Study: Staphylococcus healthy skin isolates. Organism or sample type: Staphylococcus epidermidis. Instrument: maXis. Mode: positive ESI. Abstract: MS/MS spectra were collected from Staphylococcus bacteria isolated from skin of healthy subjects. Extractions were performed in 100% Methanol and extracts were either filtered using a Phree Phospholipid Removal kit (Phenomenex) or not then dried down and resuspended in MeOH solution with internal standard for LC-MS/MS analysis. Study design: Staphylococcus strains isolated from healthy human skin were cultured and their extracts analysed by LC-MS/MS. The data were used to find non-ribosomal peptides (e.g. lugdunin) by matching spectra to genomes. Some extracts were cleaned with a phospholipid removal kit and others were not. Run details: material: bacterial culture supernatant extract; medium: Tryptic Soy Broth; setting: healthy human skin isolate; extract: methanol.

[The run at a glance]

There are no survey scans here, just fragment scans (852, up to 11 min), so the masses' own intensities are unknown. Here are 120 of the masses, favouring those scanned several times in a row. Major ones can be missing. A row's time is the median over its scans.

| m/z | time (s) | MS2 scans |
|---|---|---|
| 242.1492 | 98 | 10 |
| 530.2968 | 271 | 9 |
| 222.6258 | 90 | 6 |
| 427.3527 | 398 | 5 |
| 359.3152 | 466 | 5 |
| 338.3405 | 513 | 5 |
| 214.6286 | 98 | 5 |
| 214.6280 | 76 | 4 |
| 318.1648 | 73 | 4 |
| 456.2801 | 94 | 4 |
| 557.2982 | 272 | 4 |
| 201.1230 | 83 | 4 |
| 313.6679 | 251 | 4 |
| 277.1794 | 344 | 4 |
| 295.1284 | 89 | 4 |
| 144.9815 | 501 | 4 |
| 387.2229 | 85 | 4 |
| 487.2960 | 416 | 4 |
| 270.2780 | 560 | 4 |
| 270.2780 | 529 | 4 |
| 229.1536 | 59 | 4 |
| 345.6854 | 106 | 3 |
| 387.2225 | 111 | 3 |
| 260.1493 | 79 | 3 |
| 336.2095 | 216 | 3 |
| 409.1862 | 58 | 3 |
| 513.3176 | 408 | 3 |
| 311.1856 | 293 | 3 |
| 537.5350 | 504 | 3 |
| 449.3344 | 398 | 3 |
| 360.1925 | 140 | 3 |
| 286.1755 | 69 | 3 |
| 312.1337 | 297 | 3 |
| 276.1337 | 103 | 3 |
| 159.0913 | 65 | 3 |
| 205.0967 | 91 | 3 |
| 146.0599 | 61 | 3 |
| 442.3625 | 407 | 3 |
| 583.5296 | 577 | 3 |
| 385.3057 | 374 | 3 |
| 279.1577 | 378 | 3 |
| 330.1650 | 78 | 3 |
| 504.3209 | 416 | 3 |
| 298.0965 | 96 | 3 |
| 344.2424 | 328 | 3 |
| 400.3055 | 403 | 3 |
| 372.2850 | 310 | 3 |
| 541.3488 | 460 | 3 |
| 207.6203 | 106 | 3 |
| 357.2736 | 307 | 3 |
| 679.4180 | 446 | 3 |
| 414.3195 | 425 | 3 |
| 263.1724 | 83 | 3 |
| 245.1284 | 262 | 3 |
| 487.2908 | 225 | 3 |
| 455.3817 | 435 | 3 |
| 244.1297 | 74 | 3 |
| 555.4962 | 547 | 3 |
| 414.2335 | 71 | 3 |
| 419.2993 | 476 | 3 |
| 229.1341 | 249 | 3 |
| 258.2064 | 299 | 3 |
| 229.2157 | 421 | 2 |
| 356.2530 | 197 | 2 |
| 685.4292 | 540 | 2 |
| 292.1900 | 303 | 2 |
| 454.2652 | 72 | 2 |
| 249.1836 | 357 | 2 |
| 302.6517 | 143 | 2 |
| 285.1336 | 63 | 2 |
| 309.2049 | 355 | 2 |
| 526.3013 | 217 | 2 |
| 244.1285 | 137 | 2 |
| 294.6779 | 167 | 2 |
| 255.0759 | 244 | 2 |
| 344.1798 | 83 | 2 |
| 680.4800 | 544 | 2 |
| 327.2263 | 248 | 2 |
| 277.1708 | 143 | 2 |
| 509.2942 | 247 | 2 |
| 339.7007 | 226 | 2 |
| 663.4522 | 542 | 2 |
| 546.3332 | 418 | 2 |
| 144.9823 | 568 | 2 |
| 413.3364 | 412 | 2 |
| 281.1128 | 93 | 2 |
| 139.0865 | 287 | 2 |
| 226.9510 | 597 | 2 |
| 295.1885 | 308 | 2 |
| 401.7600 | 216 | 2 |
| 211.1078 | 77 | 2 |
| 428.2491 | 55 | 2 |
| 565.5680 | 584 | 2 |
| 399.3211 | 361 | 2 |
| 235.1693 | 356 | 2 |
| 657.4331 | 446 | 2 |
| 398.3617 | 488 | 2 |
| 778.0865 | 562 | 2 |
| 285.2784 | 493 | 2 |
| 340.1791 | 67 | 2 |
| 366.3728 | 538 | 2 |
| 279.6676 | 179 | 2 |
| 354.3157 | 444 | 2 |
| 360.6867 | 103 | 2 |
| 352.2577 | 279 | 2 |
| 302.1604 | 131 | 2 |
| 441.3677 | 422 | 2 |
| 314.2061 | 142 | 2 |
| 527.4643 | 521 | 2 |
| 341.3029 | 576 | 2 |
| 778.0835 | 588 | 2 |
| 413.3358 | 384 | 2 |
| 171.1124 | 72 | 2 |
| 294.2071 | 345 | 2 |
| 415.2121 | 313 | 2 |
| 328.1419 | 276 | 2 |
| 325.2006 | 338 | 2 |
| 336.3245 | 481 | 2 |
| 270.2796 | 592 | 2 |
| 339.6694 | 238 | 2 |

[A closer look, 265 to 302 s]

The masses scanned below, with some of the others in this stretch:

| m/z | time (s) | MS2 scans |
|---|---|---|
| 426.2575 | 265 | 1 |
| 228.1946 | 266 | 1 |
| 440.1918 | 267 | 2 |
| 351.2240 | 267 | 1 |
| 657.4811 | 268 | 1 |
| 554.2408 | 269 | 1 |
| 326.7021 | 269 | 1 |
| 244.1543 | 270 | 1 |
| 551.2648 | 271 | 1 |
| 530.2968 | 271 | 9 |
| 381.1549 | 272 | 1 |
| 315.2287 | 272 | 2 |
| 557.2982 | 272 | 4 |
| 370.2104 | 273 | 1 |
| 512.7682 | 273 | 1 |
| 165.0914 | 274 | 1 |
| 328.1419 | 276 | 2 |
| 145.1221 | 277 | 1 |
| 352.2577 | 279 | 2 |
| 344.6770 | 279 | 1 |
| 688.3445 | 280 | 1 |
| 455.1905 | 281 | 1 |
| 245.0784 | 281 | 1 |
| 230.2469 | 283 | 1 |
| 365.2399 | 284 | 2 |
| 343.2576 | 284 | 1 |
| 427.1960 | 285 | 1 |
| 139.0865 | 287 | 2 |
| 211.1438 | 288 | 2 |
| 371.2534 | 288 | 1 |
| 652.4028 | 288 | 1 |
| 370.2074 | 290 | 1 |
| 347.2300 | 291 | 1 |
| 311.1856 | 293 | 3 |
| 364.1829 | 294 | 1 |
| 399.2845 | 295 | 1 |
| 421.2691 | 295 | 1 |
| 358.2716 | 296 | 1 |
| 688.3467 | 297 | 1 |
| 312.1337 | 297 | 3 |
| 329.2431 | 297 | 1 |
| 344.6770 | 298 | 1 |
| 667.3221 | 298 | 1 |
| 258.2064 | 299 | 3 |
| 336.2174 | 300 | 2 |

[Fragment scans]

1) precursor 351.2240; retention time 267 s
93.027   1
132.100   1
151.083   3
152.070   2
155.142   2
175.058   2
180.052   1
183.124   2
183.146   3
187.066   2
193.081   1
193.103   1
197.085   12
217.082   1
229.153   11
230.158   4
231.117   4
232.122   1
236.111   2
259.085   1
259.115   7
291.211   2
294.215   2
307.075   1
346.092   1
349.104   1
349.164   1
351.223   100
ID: Ion formula probably C17H32N2NaO4+. This ion alone may not settle the call.

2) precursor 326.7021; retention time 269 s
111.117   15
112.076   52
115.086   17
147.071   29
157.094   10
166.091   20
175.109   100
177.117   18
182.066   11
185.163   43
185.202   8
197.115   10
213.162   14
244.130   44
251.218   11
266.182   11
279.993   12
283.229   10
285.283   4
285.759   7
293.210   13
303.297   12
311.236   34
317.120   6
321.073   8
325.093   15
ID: Small ions: 115.086 C5H11N2O+, 111.117 C8H15+.

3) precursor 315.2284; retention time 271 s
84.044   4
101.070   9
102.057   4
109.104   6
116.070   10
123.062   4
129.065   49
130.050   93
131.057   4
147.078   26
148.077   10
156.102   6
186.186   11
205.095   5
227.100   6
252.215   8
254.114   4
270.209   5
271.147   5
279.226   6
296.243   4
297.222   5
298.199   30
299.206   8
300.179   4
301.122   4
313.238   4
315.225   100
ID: Ion C16H31N2O4+, likely [M+H]+ of C16H30N2O4; structure open.
Assigned peaks:
- 84.044 C4H6NO+
- 101.070 C4H9N2O+
- 102.057 C4H8NO2+
- 116.070 C5H10NO2+
- 129.065 C5H9N2O2+
- 130.050 C5H8NO3+
- 147.078 C10H11O+
- 148.077 C9H10NO+
- 156.102 C8H14NO2+
- 186.186 C11H24NO+
- 270.209 C15H28NO3+
- 298.199 C16H28NO4+
- 315.225 C16H31N2O4+ (precursor)
Candidates for C16H30N2O4 [M+H]+, with the chance of each:
- 5-amino-5-oxo-2-(undecanoylamino)pentanoic acid, CCCCCCCCCCC(=O)NC(CCC(N)=O)C(=O)O, p=0.34
- 2-amino-5-oxo-5-(undecanoylamino)pentanoic acid, CCCCCCCCCCC(=O)NC(=O)CCC(N)C(=O)O, p=0.05
- not listed, p=0.61

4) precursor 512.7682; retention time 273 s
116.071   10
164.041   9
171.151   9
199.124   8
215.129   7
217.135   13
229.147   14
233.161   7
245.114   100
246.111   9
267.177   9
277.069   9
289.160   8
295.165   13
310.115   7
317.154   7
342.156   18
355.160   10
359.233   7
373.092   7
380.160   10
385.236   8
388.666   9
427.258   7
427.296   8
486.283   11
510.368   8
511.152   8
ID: Small ions: 171.151 C9H19N2O+, 116.071 C5H10NO2+.

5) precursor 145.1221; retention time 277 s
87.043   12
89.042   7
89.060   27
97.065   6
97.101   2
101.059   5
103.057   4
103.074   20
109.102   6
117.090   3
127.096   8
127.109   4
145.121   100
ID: Ion C8H17O2+, likely [M+H]+ of C8H16O2; structure open.
Assigned peaks:
- 87.043 C4H7O2+
- 97.065 C6H9O+
- 97.101 C7H13+
- 101.059 C5H9O2+
- 103.074 C5H11O2+
- 109.102 C8H13+
- 117.090 C6H13O2+
- 145.121 C8H17O2+ (precursor)
Candidates for C8H16O2 [M+H]+, with the chance of each:
- octanoate, CCCCCCCC(=O)O, p=0.22
- 6-Methylheptanoic acid, CC(C)CCCCC(=O)O, p=0.05
- Methyl heptanoate, CCCCCCC(=O)OC, p=0.04
- not listed, p=0.69

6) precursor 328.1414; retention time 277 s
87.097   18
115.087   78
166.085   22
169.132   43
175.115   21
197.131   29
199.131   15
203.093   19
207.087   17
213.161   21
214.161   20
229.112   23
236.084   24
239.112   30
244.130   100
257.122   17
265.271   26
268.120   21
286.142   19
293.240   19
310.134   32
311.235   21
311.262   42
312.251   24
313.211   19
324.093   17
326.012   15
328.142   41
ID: Losses from the precursor: H2O to 310.134, C2H4O2 to 268.120. Small ions: 115.087 C5H11N2O+.

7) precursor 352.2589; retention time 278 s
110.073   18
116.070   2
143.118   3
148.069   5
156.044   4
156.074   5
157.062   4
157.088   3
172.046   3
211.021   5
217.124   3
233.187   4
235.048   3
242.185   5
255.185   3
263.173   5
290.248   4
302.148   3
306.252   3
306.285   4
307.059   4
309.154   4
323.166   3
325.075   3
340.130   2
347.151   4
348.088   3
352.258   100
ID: Losses from the precursor: CH2O2 to 306.252. Small ions: 116.070 C5H10NO2+. Formula candidates: C19H34N3O3+ 0.35.

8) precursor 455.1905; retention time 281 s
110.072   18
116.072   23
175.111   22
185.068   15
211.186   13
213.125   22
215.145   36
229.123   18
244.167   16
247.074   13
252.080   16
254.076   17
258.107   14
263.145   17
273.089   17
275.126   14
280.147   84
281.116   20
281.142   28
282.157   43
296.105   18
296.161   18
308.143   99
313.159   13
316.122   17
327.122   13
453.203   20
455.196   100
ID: Losses from the precursor: C6H12O6 to 275.126. Small ions: 116.072 C5H10NO2+. Formula candidates: C23H27N4O6+ 0.14.

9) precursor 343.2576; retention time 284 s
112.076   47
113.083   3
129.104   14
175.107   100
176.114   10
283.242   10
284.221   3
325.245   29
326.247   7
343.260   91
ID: Ion C18H35N2O4+, likely [M+H]+ of C18H34N2O4; structure open.
Assigned peaks:
- 112.076 C6H10NO+
- 129.104 C6H13N2O+
- 175.107 C7H15N2O3+
- 325.245 C18H33N2O3+
- 343.260 C18H35N2O4+ (precursor)
Candidates for C18H34N2O4 [M+H]+, with the chance of each:
- CCCCCCCCCCC(=O)NC(CCCNC(C)=O)C(=O)O (in silico), p=0.14
- not listed, p=0.86

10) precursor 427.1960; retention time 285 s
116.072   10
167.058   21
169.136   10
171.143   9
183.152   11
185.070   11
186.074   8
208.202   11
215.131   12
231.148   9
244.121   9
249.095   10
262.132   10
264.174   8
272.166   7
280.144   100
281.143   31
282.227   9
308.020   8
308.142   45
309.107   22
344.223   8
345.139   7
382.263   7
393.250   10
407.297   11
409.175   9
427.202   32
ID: Ion formula probably C22H27N4O5+.
Assigned peaks:
- 116.072 C5H10NO2+
- 185.070 C11H9N2O+
- 249.095 C11H13N4O3+
- 262.132 C17H16N3+
- 264.174 C19H22N+
- 272.166 C17H22NO2+
- 280.144 C17H18N3O+
- 308.142 C18H18N3O2+
- 427.202 C22H27N4O5+ (precursor)
Candidates for C22H26N4O5 [M+H]+, with the chance of each:
- CCC(C)C(NC(=O)c1cc2c(cn1)[nH]c1ccccc12)C(=O)NC(C(=O)O)C(C)O, p=0.08
- CC(C)CC(NC(=O)c1cc2c(cn1)[nH]c1ccccc12)C(=O)NC(C(=O)O)C(C)O, p=0.08
- Cc1nc(C(=O)NC(C(=O)NC(C(=O)O)C(C)O)C(C)C)cc2c1[nH]c1ccccc12, p=0.03
- not listed, p=0.81

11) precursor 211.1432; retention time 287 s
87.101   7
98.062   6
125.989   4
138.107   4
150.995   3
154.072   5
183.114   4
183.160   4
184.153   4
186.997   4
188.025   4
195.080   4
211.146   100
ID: Ion formula probably C11H19N2O2+. This scan alone may not settle the call.

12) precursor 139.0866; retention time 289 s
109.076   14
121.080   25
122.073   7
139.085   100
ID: The ion is C7H11N2O+. This scan alone may not settle the call.

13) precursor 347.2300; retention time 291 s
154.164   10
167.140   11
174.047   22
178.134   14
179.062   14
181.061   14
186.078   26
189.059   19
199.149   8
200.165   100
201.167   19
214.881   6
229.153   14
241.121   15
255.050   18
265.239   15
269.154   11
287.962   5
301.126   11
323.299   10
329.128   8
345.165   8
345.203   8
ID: Formula candidates: C20H31N2O3+ 0.09.

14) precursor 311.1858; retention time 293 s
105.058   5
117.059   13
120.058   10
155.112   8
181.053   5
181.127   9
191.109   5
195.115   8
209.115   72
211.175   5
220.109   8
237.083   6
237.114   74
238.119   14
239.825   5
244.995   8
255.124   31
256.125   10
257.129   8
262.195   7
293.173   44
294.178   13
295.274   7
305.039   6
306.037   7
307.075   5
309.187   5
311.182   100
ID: Ion formula probably C17H27O5+. This scan alone may not settle the call.
Assigned peaks:
- 195.115 C15H15+
- 209.115 C12H17O3+
- 237.114 C13H17O4+
- 255.124 C13H19O5+
- 293.173 C17H25O4+
- 311.182 C17H27O5+ (precursor)

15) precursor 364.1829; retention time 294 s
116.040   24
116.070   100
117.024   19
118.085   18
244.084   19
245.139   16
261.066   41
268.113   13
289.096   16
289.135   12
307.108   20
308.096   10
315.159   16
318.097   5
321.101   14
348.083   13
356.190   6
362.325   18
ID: Small ions: 118.085 C5H12NO2+, 116.070 C5H10NO2+.

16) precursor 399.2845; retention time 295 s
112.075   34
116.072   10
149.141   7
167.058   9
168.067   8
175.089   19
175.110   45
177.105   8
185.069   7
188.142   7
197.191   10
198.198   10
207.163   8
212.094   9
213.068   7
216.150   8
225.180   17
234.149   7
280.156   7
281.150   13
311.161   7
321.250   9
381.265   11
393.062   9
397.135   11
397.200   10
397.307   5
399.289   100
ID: Small ions: 149.141 C5H17N4O+, 116.072 C5H10NO2+.

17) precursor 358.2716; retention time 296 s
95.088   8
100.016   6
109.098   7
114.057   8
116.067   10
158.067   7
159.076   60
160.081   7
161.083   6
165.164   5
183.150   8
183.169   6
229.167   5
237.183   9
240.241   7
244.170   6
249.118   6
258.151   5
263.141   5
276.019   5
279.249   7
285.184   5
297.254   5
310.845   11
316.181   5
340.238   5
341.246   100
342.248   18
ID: Ion formula probably C18H36N3O4+.
Assigned peaks:
- 159.076 C6H11N2O3+
- 165.164 C12H21+
- 183.150 C10H19N2O+
- 240.241 C14H30N3+
- 244.170 C16H22NO+
- 285.184 C14H25N2O4+
- 297.254 C17H33N2O2+
- 341.246 C18H33N2O4+

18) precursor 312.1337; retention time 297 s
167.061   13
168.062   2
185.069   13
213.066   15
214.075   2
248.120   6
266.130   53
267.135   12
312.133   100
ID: Tentatively CC(C)C(NC(=O)c1cc2c(cn1)[nH]c1ccccc12)C(=O)O (C17H17N3O3, [M+H]+).
Assigned peaks:
- 167.061 C11H7N2+
- 185.069 C11H9N2O+
- 213.066 C12H9N2O2+
- 248.120 C16H14N3+
- 266.130 C16H16N3O+
- 312.133 C17H18N3O3+ (precursor)
Candidates for C17H17N3O3 [M+H]+, with the chance of each:
- CC(C)C(NC(=O)c1cc2c(cn1)[nH]c1ccccc12)C(=O)O, p=0.55
- CC(C)C(NC(=O)c1nccc2c1[nH]c1ccccc12)C(=O)O (in silico), p=0.05
- not listed, p=0.40

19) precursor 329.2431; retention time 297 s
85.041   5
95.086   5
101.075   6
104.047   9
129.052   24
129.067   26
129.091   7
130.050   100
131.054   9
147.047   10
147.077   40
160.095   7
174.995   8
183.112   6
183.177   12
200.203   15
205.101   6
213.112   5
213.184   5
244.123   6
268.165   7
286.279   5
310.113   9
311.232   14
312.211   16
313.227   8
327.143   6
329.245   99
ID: [M+H]+ of C17H32N2O4; probably 5-amino-2-(dodecanoylamino)-5-oxopentanoic acid, CCCCCCCCCCCC(=O)NC(CCC(N)=O)C(=O)O or a near isomer.
Assigned peaks:
- 85.041 C3H5N2O+
- 95.086 C7H11+
- 129.067 C5H9N2O2+
- 129.091 C7H13O2+
- 130.050 C5H8NO3+
- 147.077 C5H11N2O3+
- 183.112 C9H15N2O2+
- 213.112 C11H17O4+
- 213.184 C13H25O2+
- 311.232 C17H31N2O3+
- 329.245 C17H33N2O4+ (precursor)
Candidates for C17H32N2O4 [M+H]+, with the chance of each:
- 5-amino-2-(dodecanoylamino)-5-oxopentanoic acid, CCCCCCCCCCCC(=O)NC(CCC(N)=O)C(=O)O, p=0.32
- not listed, p=0.68

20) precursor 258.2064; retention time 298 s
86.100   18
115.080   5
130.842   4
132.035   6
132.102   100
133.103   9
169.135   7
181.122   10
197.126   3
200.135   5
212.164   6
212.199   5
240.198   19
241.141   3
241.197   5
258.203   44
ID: Ion C14H28NO3+, likely [M+H]+ of C14H27NO3; structure open.
Assigned peaks:
- 132.102 C6H14NO2+
- 181.122 C11H17O2+
- 212.164 C12H22NO2+
- 212.199 C13H26NO+
- 240.198 C14H26NO2+
- 258.203 C14H28NO3+ (precursor)
Candidates for C14H27NO3 [M+H]+, with the chance of each:
- Leu-C8:0, CCCCCCCC(=O)NC(CC(C)C)C(=O)O, p=0.14
- 3-methyl-2-(octanoylamino)pentanoic acid, CCCCCCCC(=O)NC(C(=O)O)C(C)CC (in silico), p=0.06
- not listed, p=0.80

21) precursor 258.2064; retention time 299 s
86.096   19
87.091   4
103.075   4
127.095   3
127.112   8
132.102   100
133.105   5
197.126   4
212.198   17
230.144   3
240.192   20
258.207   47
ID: Ion C14H28NO3+, likely [M+H]+ of C14H27NO3; structure open. This scan alone may not settle the call.
Assigned peaks:
- 86.096 C5H12N+
- 127.112 C8H15O+
- 132.102 C6H14NO2+
- 212.198 C13H26NO+
- 258.207 C14H28NO3+ (precursor)

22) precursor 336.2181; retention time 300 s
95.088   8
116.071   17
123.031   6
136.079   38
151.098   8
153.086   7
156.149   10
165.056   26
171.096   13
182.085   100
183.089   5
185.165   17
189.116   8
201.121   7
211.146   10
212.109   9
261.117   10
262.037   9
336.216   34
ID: Ion formula probably C19H30NO4+. Much of the strong signal is not assigned to this ion.

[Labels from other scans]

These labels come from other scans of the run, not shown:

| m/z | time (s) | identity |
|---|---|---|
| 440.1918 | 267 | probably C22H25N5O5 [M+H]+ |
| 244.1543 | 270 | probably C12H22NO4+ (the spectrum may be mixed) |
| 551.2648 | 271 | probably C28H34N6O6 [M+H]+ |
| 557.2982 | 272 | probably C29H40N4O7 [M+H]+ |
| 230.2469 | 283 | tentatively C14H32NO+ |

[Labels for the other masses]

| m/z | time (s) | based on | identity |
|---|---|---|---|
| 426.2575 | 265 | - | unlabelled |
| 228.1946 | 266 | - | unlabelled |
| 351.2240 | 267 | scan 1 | tentatively C17H32N2NaO4+ |
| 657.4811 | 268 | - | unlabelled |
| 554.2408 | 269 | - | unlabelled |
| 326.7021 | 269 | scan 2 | unlabelled |
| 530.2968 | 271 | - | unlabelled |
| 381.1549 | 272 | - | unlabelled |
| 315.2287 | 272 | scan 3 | probably C16H30N2O4 [M+H]+ |
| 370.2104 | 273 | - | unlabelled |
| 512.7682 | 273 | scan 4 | unlabelled |
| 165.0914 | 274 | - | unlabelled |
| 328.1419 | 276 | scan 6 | unlabelled |
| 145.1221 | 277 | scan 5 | probably C8H16O2 [M+H]+ |
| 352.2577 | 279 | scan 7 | unlabelled |
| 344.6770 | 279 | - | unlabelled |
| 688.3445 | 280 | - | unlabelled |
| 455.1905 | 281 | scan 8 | unlabelled |
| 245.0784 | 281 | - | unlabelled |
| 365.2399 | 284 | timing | probably [M+Na]+ of the molecule that gives 343.2576 (C18H34N2O4) |
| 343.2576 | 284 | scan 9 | probably C18H34N2O4 [M+H]+ |
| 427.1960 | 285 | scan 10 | tentatively C22H27N4O5+ |
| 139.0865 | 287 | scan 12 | probably C7H11N2O+ |
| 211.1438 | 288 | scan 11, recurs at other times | tentatively C11H19N2O2+ (perhaps background, or a peak's tail) |
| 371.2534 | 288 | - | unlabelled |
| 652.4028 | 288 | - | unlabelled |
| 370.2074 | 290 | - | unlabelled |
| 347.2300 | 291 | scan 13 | unlabelled |
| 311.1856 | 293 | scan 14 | tentatively C17H27O5+ |
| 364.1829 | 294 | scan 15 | unlabelled |
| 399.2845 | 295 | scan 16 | unlabelled |
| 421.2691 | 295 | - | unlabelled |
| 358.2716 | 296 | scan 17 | tentatively C18H36N3O4+ |
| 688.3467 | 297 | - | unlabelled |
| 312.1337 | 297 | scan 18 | tentatively CC(C)C(NC(=O)c1cc2c(cn1)[nH]c1ccccc12)C(=O)O, C17H17N3O3 [M+H]+ |
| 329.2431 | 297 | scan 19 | likely 5-amino-2-(dodecanoylamino)-5-oxopentanoic acid or an isomer, C17H32N2O4 [M+H]+ |
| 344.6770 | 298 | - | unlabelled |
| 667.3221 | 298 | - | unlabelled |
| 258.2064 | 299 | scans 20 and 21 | probably C14H27NO3 [M+H]+ |
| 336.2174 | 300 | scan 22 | tentatively C19H30NO4+ (the spectrum may be mixed) |

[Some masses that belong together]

- At 284 s, 2 masses probably come from one molecule, C18H34N2O4: 343.2576 [M+H]+ and 365.2399 [M+Na]+.